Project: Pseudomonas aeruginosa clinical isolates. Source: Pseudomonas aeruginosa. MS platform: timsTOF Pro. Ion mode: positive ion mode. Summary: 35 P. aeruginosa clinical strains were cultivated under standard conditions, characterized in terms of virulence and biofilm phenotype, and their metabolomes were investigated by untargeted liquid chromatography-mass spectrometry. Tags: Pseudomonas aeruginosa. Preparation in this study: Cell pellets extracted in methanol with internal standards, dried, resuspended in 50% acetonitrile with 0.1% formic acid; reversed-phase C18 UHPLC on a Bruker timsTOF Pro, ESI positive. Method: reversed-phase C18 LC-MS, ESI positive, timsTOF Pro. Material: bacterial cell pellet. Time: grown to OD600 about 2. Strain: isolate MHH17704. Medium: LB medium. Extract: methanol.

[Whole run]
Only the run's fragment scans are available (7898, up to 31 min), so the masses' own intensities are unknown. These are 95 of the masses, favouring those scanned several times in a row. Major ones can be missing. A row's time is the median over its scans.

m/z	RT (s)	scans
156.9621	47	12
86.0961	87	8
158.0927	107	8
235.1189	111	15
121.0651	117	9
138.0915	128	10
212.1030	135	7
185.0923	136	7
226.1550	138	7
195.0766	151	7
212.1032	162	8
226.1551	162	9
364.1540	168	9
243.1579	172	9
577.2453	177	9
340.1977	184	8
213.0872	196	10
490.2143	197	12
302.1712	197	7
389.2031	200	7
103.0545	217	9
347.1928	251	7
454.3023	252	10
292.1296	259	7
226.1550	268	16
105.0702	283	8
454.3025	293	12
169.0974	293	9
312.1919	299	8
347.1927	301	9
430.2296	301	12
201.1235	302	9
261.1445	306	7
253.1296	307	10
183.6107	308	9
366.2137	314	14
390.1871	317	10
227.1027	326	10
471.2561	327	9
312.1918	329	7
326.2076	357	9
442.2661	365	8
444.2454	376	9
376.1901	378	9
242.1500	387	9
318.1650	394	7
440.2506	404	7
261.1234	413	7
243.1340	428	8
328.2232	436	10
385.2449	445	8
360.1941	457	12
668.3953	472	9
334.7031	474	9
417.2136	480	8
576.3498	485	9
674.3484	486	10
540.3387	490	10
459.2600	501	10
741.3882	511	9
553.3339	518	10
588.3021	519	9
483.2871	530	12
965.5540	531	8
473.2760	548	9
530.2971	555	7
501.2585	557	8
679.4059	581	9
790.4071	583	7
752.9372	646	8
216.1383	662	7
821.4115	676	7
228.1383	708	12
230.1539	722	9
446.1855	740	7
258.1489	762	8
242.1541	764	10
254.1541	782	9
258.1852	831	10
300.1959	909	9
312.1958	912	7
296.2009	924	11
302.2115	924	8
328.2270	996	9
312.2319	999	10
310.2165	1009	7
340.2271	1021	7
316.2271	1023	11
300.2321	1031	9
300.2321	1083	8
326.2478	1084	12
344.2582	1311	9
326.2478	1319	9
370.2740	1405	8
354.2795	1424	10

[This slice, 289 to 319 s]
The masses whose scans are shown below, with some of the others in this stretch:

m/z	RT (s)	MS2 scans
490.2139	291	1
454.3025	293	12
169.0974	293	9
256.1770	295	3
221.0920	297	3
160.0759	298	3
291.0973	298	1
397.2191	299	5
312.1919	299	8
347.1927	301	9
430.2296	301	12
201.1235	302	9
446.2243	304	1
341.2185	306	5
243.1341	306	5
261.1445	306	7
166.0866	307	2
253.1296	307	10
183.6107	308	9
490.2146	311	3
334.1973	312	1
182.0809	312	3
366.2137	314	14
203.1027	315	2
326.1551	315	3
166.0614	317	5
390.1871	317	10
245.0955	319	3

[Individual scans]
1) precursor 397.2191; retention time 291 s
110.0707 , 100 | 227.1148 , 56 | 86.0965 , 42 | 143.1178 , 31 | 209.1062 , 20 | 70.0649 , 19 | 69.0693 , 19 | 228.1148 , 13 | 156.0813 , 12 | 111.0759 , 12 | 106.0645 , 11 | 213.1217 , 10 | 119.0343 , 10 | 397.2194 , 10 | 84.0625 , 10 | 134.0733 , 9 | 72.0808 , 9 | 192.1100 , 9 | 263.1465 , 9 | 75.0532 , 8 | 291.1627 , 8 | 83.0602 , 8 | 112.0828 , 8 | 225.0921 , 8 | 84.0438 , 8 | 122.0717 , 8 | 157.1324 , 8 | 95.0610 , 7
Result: Ion C17H29N6O5+, likely [M+H]+ of C17H28N6O5; structure open.
Fragment ions: 397.2194 = C17H29N6O5+ (precursor); 263.1465 = C8H19N6O4+ loss of C9H10O; 227.1148 = C9H15N4O3+ loss of C8H14N2O2; 213.1217 = C8H15N5O2+•; 192.1100 = C5H14N5O3+; 156.0813 = C11H10N+; 143.1178 = C7H15N2O+; 122.0717 = C6H8N3+; 119.0343 = C4H7O4+; 110.0707 = C5H8N3+; 106.0645 = C7H8N+; 95.0610 = C5H7N2+; 86.0965 = C5H12N+; 84.0438 = C4H6NO+; 83.0602 = C4H7N2+; 72.0808 = C4H10N+; 70.0649 = C4H8N+; 69.0693 = C5H9+

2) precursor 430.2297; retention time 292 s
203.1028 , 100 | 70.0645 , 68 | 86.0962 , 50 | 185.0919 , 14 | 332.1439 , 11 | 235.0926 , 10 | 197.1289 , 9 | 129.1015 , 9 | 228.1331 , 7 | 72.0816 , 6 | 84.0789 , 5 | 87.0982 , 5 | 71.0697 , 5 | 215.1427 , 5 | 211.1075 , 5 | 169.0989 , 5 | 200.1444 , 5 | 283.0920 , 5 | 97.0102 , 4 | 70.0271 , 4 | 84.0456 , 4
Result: Ion C18H32N5O7+, likely [M+H]+ of C18H31N5O7; structure open.
Fragment ions: 283.0920 = C12H15N2O6+ loss of C6H17N3O; 235.0926 = C8H15N2O6+ loss of C10H17N3O; 215.1427 = C15H19O+; 211.1075 = C10H15N2O3+; 203.1028 = C8H15N2O4+; 200.1444 = C14H18N+; 197.1289 = C10H17N2O2+; 185.0919 = C8H13N2O3+; 129.1015 = C6H13N2O+; 86.0962 = C5H12N+; 72.0816 = C4H10N+; 70.0645 = C4H8N+
Structure candidates for C18H31N5O7 [M+H]+, most likely first: CCC(C)C(N)C(=O)NC(CC(N)=O)C(=O)N1CCCC1C(=O)NC(CO)C(=O)O (in silico): 0.14; something else: 0.86

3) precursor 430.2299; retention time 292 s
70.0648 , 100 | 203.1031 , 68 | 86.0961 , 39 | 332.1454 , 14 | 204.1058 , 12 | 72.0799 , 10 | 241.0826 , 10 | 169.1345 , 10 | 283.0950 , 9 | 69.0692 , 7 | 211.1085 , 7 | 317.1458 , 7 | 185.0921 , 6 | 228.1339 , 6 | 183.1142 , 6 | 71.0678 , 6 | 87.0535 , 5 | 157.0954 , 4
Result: Ion C18H32N5O7+, likely [M+H]+ of C18H31N5O7; structure open.
Fragment ions: 332.1454 = C13H22N3O7+ loss of C5H10N2; 317.1458 = C12H21N4O6+ loss of C6H11NO; 241.0826 = C10H13N2O5+ loss of C8H19N3O2; 228.1339 = C10H18N3O3+; 211.1085 = C10H15N2O3+; 203.1031 = C8H15N2O4+; 185.0921 = C8H13N2O3+; 169.1345 = C9H17N2O+; 86.0961 = C5H12N+; 72.0799 = C4H10N+; 70.0648 = C4H8N+; 69.0692 = C5H9+
Structure candidates for C18H31N5O7 [M+H]+, most likely first: CCC(C)C(N)C(=O)NC(CC(N)=O)C(=O)N1CCCC1C(=O)NC(CO)C(=O)O (in silico): 0.14; something else: 0.86

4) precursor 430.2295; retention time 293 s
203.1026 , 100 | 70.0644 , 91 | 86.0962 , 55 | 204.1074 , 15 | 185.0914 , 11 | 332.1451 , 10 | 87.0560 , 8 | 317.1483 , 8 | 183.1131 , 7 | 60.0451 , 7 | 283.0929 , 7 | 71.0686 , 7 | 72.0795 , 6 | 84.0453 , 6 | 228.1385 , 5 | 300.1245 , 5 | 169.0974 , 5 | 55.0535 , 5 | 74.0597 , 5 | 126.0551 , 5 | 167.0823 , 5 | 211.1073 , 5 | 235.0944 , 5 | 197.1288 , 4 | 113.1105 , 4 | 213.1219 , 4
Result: Ion C18H32N5O7+, likely [M+H]+ of C18H31N5O7; structure open.
Fragment ions: 332.1451 = C13H22N3O7+ loss of C5H10N2; 283.0929 = C12H15N2O6+ loss of C6H17N3O; 228.1385 = C15H18NO+; 211.1073 = C10H15N2O3+; 203.1026 = C8H15N2O4+; 197.1288 = C10H17N2O2+; 183.1131 = C9H15N2O2+; 169.0974 = C8H13N2O2+; 167.0823 = C8H11N2O2+; 126.0551 = C6H8NO2+; 87.0560 = C3H7N2O+; 86.0962 = C5H12N+; 84.0453 = C4H6NO+; 74.0597 = C3H8NO+; 70.0644 = C4H8N+; 60.0451 = C2H6NO+; 55.0535 = C4H7+
Structure candidates for C18H31N5O7 [M+H]+, most likely first: CCC(C)C(N)C(=O)NC(CC(N)=O)C(=O)N1CCCC1C(=O)NC(CO)C(=O)O (in silico): 0.14; something else: 0.86

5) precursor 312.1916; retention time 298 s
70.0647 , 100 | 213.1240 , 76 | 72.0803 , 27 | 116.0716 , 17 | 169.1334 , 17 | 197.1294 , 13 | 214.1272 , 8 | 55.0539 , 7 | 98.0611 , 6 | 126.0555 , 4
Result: [M+H]+ of C15H25N3O4. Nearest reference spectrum Val-pro-pro, CC(C)C(N)C(=O)N1CCCC1C(=O)N1CCCC1C(=O)O; the fit is partial, so an isomer is as likely.
Fragment ions: 213.1240 = C10H17N2O3+ loss of C5H9NO; 197.1294 = C10H17N2O2+ loss of C5H9NO2; 169.1334 = C9H17N2O+ loss of C6H9NO3; 116.0716 = C5H10NO2+ loss of C10H16N2O2; 72.0803 = C4H10N+; 70.0647 = C4H8N+

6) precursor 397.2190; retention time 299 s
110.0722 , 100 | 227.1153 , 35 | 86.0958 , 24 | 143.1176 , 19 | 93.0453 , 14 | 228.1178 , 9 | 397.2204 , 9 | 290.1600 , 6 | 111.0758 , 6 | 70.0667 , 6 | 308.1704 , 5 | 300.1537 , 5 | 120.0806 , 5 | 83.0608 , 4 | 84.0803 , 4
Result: Ion C17H29N6O5+, likely [M+H]+ of C17H28N6O5; structure open.
Fragment ions: 397.2204 = C17H29N6O5+ (precursor); 227.1153 = C11H17NO4+•; 143.1176 = C7H15N2O+; 120.0806 = C8H10N+; 110.0722 = C5H8N3+; 93.0453 = C5H5N2+; 86.0958 = C5H12N+; 84.0803 = C5H10N+; 83.0608 = C4H7N2+
Structure candidates for C17H28N6O5 [M+H]+, most likely first: CCC(C)C(NC(=O)CN)C(=O)NC(Cc1cnc[nH]1)C(=O)NC(C)C(=O)O (in silico): 0.18; something else: 0.82

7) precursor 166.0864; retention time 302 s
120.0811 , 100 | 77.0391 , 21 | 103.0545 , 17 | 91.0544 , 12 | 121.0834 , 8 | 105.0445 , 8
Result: The ion is C9H12NO2+. Possibly formed in the source.
Fragment ions: 120.0811 = C8H10N+ loss of CH2O2; 103.0545 = C8H7+ loss of CH5NO2; 91.0544 = C7H7+ loss of C2H5NO2; 77.0391 = C6H5+ loss of C3H7NO2

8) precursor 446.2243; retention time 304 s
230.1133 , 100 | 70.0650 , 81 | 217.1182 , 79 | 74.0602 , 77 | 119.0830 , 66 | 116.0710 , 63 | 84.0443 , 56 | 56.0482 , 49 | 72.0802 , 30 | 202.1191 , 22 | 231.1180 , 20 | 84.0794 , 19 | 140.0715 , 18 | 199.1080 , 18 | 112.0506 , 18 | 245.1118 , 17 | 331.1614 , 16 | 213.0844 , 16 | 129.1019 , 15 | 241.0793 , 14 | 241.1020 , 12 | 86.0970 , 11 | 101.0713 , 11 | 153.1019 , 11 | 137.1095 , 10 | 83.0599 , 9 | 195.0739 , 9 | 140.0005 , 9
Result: Ion C18H32N5O8+, likely [M+H]+ of C18H31N5O8; structure open.
Fragment ions: 331.1614 = C13H23N4O6+ loss of C5H9NO2; 245.1118 = C8H15N5O4+•; 230.1133 = C9H16N3O4+; 217.1182 = C9H17N2O4+; 202.1191 = C8H16N3O3+; 199.1080 = C9H15N2O3+; 153.1019 = C8H13N2O+; 140.0715 = C7H10NO2+; 129.1019 = C6H13N2O+; 116.0710 = C5H10NO2+; 112.0506 = C4H6N3O+; 101.0713 = C4H9N2O+; 86.0970 = C5H12N+; 84.0443 = C4H6NO+; 83.0599 = C4H7N2+; 74.0602 = C3H8NO+; 72.0802 = C4H10N+; 70.0650 = C4H8N+
Structure candidates for C18H31N5O8 [M+H]+, most likely first: CC(O)C(N)C(=O)NC(CCC(N)=O)C(=O)NC(C(=O)N1CCCC1C(=O)O)C(C)O (in silico): 0.18; something else: 0.82

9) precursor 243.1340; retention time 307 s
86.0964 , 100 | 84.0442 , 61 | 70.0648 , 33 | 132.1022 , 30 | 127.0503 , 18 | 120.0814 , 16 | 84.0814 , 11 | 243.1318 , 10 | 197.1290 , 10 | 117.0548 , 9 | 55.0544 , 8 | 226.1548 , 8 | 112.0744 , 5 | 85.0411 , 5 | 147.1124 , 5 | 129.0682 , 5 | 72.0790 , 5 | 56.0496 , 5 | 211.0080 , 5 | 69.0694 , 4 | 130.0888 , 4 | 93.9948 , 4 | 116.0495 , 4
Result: The ion is C11H19N2O4+.
Fragment ions: 243.1318 = C11H19N2O4+ (precursor); 197.1290 = C10H17N2O2+ loss of CH2O2; 147.1124 = C6H15N2O2+ loss of C5H4O2; 132.1022 = C6H14NO2+ loss of C5H5NO2; 127.0503 = C5H7N2O2+ loss of C6H12O2; 120.0814 = C8H10N+ loss of C3H9NO4; 117.0548 = C5H9O3+ loss of C6H10N2O; 116.0495 = C8H6N+; 86.0964 = C5H12N+ loss of C6H7NO4; 84.0814 = C5H10N+ loss of C6H9NO4; 84.0442 = C4H6NO+ loss of C7H13NO3; 70.0648 = C4H8N+ loss of C7H11NO4; 69.0694 = C5H9+ loss of C6H10N2O4; 56.0496 = C3H6N+ loss of C8H13NO4; 55.0544 = C4H7+ loss of C7H12N2O4

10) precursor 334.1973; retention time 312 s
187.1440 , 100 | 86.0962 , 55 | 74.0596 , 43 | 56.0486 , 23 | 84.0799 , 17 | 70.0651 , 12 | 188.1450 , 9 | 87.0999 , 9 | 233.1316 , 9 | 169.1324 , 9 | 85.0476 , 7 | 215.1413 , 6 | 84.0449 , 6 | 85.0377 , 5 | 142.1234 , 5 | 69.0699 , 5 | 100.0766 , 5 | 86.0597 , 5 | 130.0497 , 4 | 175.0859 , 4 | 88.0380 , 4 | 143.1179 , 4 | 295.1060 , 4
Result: Ion C14H28N3O6+, likely [M+H]+ of C14H27N3O6; structure open.
Fragment ions: 187.1440 = C9H19N2O2+ loss of C5H9NO4; 175.0859 = C10H11N2O+; 143.1179 = C7H15N2O+ loss of C7H13NO5; 142.1234 = C8H16NO+ loss of C6H12N2O5; 130.0497 = C5H8NO3+; 100.0766 = C5H10NO+; 86.0962 = C5H12N+; 86.0597 = C4H8NO+; 84.0449 = C4H6NO+; 74.0596 = C3H8NO+; 70.0651 = C4H8N+; 69.0699 = C5H9+; 56.0486 = C3H6N+
Structure candidates for C14H27N3O6 [M+H]+, most likely first: Thr-Ile-Thr, CCC(C)C(NC(=O)C(N)C(C)O)C(=O)NC(C(=O)O)C(C)O: 0.15; Ile-Thr-Thr, CCC(C)C(N)C(=O)NC(C(=O)NC(C(=O)O)C(C)O)C(C)O: 0.11; Thr-Thr-Ile, CCC(C)C(NC(=O)C(NC(=O)C(N)C(C)O)C(C)O)C(=O)O: 0.08; Thr-Leu-Thr, CC(C)CC(NC(=O)C(N)C(C)O)C(=O)NC(C(=O)O)C(C)O: 0.06; something else: 0.60

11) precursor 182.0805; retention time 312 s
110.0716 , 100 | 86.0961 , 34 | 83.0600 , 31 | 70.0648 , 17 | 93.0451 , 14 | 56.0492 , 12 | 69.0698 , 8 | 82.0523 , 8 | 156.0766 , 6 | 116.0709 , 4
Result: Best ion formula, uncertain: C9H12NO3+.

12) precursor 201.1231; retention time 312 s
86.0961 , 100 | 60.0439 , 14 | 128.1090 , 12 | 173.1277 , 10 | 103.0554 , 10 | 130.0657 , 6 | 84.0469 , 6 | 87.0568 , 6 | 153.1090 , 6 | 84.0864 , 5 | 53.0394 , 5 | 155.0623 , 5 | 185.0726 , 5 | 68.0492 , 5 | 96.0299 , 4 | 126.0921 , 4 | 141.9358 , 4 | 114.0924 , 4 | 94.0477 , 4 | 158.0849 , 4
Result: Ion C9H17N2O3+, likely [M+H]+ of C9H16N2O3; structure open. Class: Carboxylic acids and derivatives.
Fragment ions: 130.0657 = C9H8N+; 126.0921 = C7H12NO+ loss of C2H5NO2; 114.0924 = C6H12NO+ loss of C3H5NO2; 86.0961 = C5H12N+ loss of C4H5NO3; 68.0492 = C4H6N+ loss of C5H11NO3; 60.0439 = C2H6NO+ loss of C7H11NO2; 53.0394 = C4H5+ loss of C5H12N2O3
Structure candidates for C9H16N2O3 [M+H]+, most likely first: CC(C)CC1N=C(O)C(CO)N=C1O: 0.18; Cyclo-(Ile-Ser), CCC(C)C1NC(=O)C(CO)NC1=O: 0.05; something else: 0.77

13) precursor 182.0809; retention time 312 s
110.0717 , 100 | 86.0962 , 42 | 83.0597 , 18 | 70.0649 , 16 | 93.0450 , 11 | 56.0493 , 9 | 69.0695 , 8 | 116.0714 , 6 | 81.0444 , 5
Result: Best ion formula, uncertain: C9H12NO3+.

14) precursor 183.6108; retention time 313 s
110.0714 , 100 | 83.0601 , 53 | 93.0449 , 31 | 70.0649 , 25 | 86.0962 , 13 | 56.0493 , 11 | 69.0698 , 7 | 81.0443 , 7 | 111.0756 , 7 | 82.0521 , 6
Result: Not annotated.

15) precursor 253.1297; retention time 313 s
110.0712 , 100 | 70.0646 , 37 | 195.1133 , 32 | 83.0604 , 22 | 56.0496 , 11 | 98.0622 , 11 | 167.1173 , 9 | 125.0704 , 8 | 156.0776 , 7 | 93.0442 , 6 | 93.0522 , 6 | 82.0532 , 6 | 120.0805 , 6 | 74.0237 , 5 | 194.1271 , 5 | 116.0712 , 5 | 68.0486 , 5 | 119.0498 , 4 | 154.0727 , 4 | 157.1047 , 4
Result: [M+H]+ of C11H16N4O3; a weak lead is Histidylproline, NC(Cc1c[nH]cn1)C(=O)N1CCCC1C(=O)O or something close to it.
Fragment ions: 195.1133 = C10H15N2O2+ loss of CH2N2O; 167.1173 = C9H15N2O+ loss of C2H2N2O2; 156.0776 = C6H10N3O2+ loss of C5H7NO; 125.0704 = C6H9N2O+ loss of C5H8N2O2; 120.0805 = C8H10N+ loss of C3H7N3O3; 119.0498 = C8H7O+ loss of C3H10N4O2; 116.0712 = C5H10NO2+ loss of C6H7N3O; 110.0712 = C5H8N3+ loss of C6H9NO3; 93.0442 = C5H5N2+ loss of C6H12N2O3; 83.0604 = C4H7N2+ loss of C7H10N2O3; 74.0237 = C2H4NO2+ loss of C9H13N3O; 70.0646 = C4H8N+ loss of C7H9N3O3; 68.0486 = C4H6N+ loss of C7H11N3O3; 56.0496 = C3H6N+ loss of C8H11N3O3
Structure candidates for C11H16N4O3 [M+H]+, most likely first: Histidylproline, NC(Cc1c[nH]cn1)C(=O)N1CCCC1C(=O)O: 0.43; Pro-His, O=C(O)C(Cc1cnc[nH]1)NC(=O)C1CCCN1: 0.05; something else: 0.52

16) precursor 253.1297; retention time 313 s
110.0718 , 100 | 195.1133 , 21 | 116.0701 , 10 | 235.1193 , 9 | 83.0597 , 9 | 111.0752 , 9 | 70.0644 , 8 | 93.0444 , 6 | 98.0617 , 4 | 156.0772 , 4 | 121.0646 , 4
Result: [M+H]+ of C11H16N4O3; a weak lead is Histidylproline, NC(Cc1c[nH]cn1)C(=O)N1CCCC1C(=O)O or something close to it. Class: Carboxylic acids and derivatives.
Fragment ions: 235.1193 = C11H15N4O2+ loss of H2O; 195.1133 = C10H15N2O2+ loss of CH2N2O; 156.0772 = C6H10N3O2+ loss of C5H7NO; 121.0646 = C8H9O+ loss of C3H8N4O2; 116.0701 = C5H10NO2+ loss of C6H7N3O; 110.0718 = C5H8N3+ loss of C6H9NO3; 93.0444 = C5H5N2+ loss of C6H12N2O3; 83.0597 = C4H7N2+ loss of C7H10N2O3; 70.0644 = C4H8N+ loss of C7H9N3O3
Structure candidates for C11H16N4O3 [M+H]+, most likely first: Histidylproline, NC(Cc1c[nH]cn1)C(=O)N1CCCC1C(=O)O: 0.44; Pro-His, O=C(O)C(Cc1cnc[nH]1)NC(=O)C1CCCN1: 0.05; something else: 0.51

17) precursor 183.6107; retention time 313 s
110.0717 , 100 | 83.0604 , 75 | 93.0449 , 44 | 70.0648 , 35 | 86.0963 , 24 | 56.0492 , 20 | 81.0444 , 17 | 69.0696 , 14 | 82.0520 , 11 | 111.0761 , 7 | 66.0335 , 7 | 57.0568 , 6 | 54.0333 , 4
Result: Not annotated.

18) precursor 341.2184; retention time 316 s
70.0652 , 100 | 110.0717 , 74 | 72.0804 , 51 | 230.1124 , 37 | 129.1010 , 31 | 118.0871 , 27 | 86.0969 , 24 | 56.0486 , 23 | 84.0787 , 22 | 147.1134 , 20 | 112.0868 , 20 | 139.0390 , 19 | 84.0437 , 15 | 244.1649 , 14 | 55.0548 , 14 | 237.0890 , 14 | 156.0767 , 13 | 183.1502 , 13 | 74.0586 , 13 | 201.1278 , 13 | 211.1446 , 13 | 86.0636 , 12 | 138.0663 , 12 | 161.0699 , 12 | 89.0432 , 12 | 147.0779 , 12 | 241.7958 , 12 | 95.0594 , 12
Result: Best ion formula, uncertain: C16H29N4O4+.
Fragment ions: 211.1446 = C11H19N2O2+ loss of C5H10N2O2; 201.1278 = C14H17O+; 183.1502 = C10H19N2O+ loss of C6H10N2O3; 156.0767 = C6H10N3O2+ loss of C10H19NO2; 147.1134 = C6H15N2O2+ loss of C10H14N2O2; 139.0390 = C7H7O3+; 138.0663 = C6H8N3O+; 118.0871 = C5H12NO2+; 112.0868 = C5H10N3+; 110.0717 = C5H8N3+; 86.0969 = C5H12N+; 84.0437 = C4H6NO+; 72.0804 = C4H10N+; 70.0652 = C4H8N+; 56.0486 = C3H6N+; 55.0548 = C4H7+

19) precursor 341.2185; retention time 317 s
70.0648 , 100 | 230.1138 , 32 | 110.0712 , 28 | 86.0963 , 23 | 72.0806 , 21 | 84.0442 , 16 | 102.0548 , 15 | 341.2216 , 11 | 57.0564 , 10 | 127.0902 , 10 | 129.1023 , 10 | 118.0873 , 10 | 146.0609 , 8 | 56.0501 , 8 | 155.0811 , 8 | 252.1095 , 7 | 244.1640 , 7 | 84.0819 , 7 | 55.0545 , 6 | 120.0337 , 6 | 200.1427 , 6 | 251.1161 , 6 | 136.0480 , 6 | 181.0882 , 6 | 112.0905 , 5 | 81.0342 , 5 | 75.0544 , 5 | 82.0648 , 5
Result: Best ion formula, uncertain: C16H29N4O4+.
Fragment ions: 341.2216 = C16H29N4O4+ (precursor); 230.1138 = C9H16N3O4+ loss of C7H13N; 200.1427 = C14H18N+; 155.0811 = C7H11N2O2+ loss of C9H18N2O2; 146.0609 = C9H8NO+; 129.1023 = C6H13N2O+; 118.0873 = C5H12NO2+; 110.0712 = C5H8N3+; 102.0548 = C4H8NO2+; 86.0963 = C5H12N+; 84.0442 = C4H6NO+; 82.0648 = C5H8N+; 81.0342 = C5H5O+; 75.0544 = C2H7N2O+; 72.0806 = C4H10N+; 70.0648 = C4H8N+; 56.0501 = C3H6N+; 55.0545 = C4H7+

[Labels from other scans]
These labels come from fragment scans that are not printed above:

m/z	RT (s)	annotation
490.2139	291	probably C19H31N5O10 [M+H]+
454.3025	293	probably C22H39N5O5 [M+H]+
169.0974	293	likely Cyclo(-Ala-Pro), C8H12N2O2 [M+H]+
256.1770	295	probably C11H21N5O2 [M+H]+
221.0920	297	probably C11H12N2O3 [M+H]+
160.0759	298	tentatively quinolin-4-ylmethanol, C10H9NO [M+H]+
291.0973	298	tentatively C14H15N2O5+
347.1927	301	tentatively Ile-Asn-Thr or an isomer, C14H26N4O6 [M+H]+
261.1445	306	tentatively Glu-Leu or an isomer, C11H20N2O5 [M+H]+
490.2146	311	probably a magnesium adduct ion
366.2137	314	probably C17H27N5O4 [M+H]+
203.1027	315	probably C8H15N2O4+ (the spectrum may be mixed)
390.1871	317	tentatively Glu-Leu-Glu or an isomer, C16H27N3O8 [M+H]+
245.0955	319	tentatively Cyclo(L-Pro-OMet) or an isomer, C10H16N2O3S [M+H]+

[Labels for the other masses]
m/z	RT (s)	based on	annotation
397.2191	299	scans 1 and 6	probably C17H28N6O5 [M+H]+
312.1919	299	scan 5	tentatively Val-pro-pro or an isomer, C15H25N3O4 [M+H]+
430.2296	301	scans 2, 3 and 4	probably C18H31N5O7 [M+H]+
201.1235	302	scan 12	probably C9H16N2O3 [M+H]+
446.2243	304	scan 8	probably C18H31N5O8 [M+H]+
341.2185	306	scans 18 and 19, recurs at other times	tentatively C16H29N4O4+ (perhaps background, or a peak's tail)
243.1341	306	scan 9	C11H19N2O4+
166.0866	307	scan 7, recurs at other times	C9H12NO2+ (perhaps background, or a peak's tail)
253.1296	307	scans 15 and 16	tentatively Histidylproline or an isomer, C11H16N4O3 [M+H]+
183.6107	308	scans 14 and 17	unassigned
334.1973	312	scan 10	probably C14H27N3O6 [M+H]+
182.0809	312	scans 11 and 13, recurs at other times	tentatively C9H12NO3+ (perhaps background, or a peak's tail)
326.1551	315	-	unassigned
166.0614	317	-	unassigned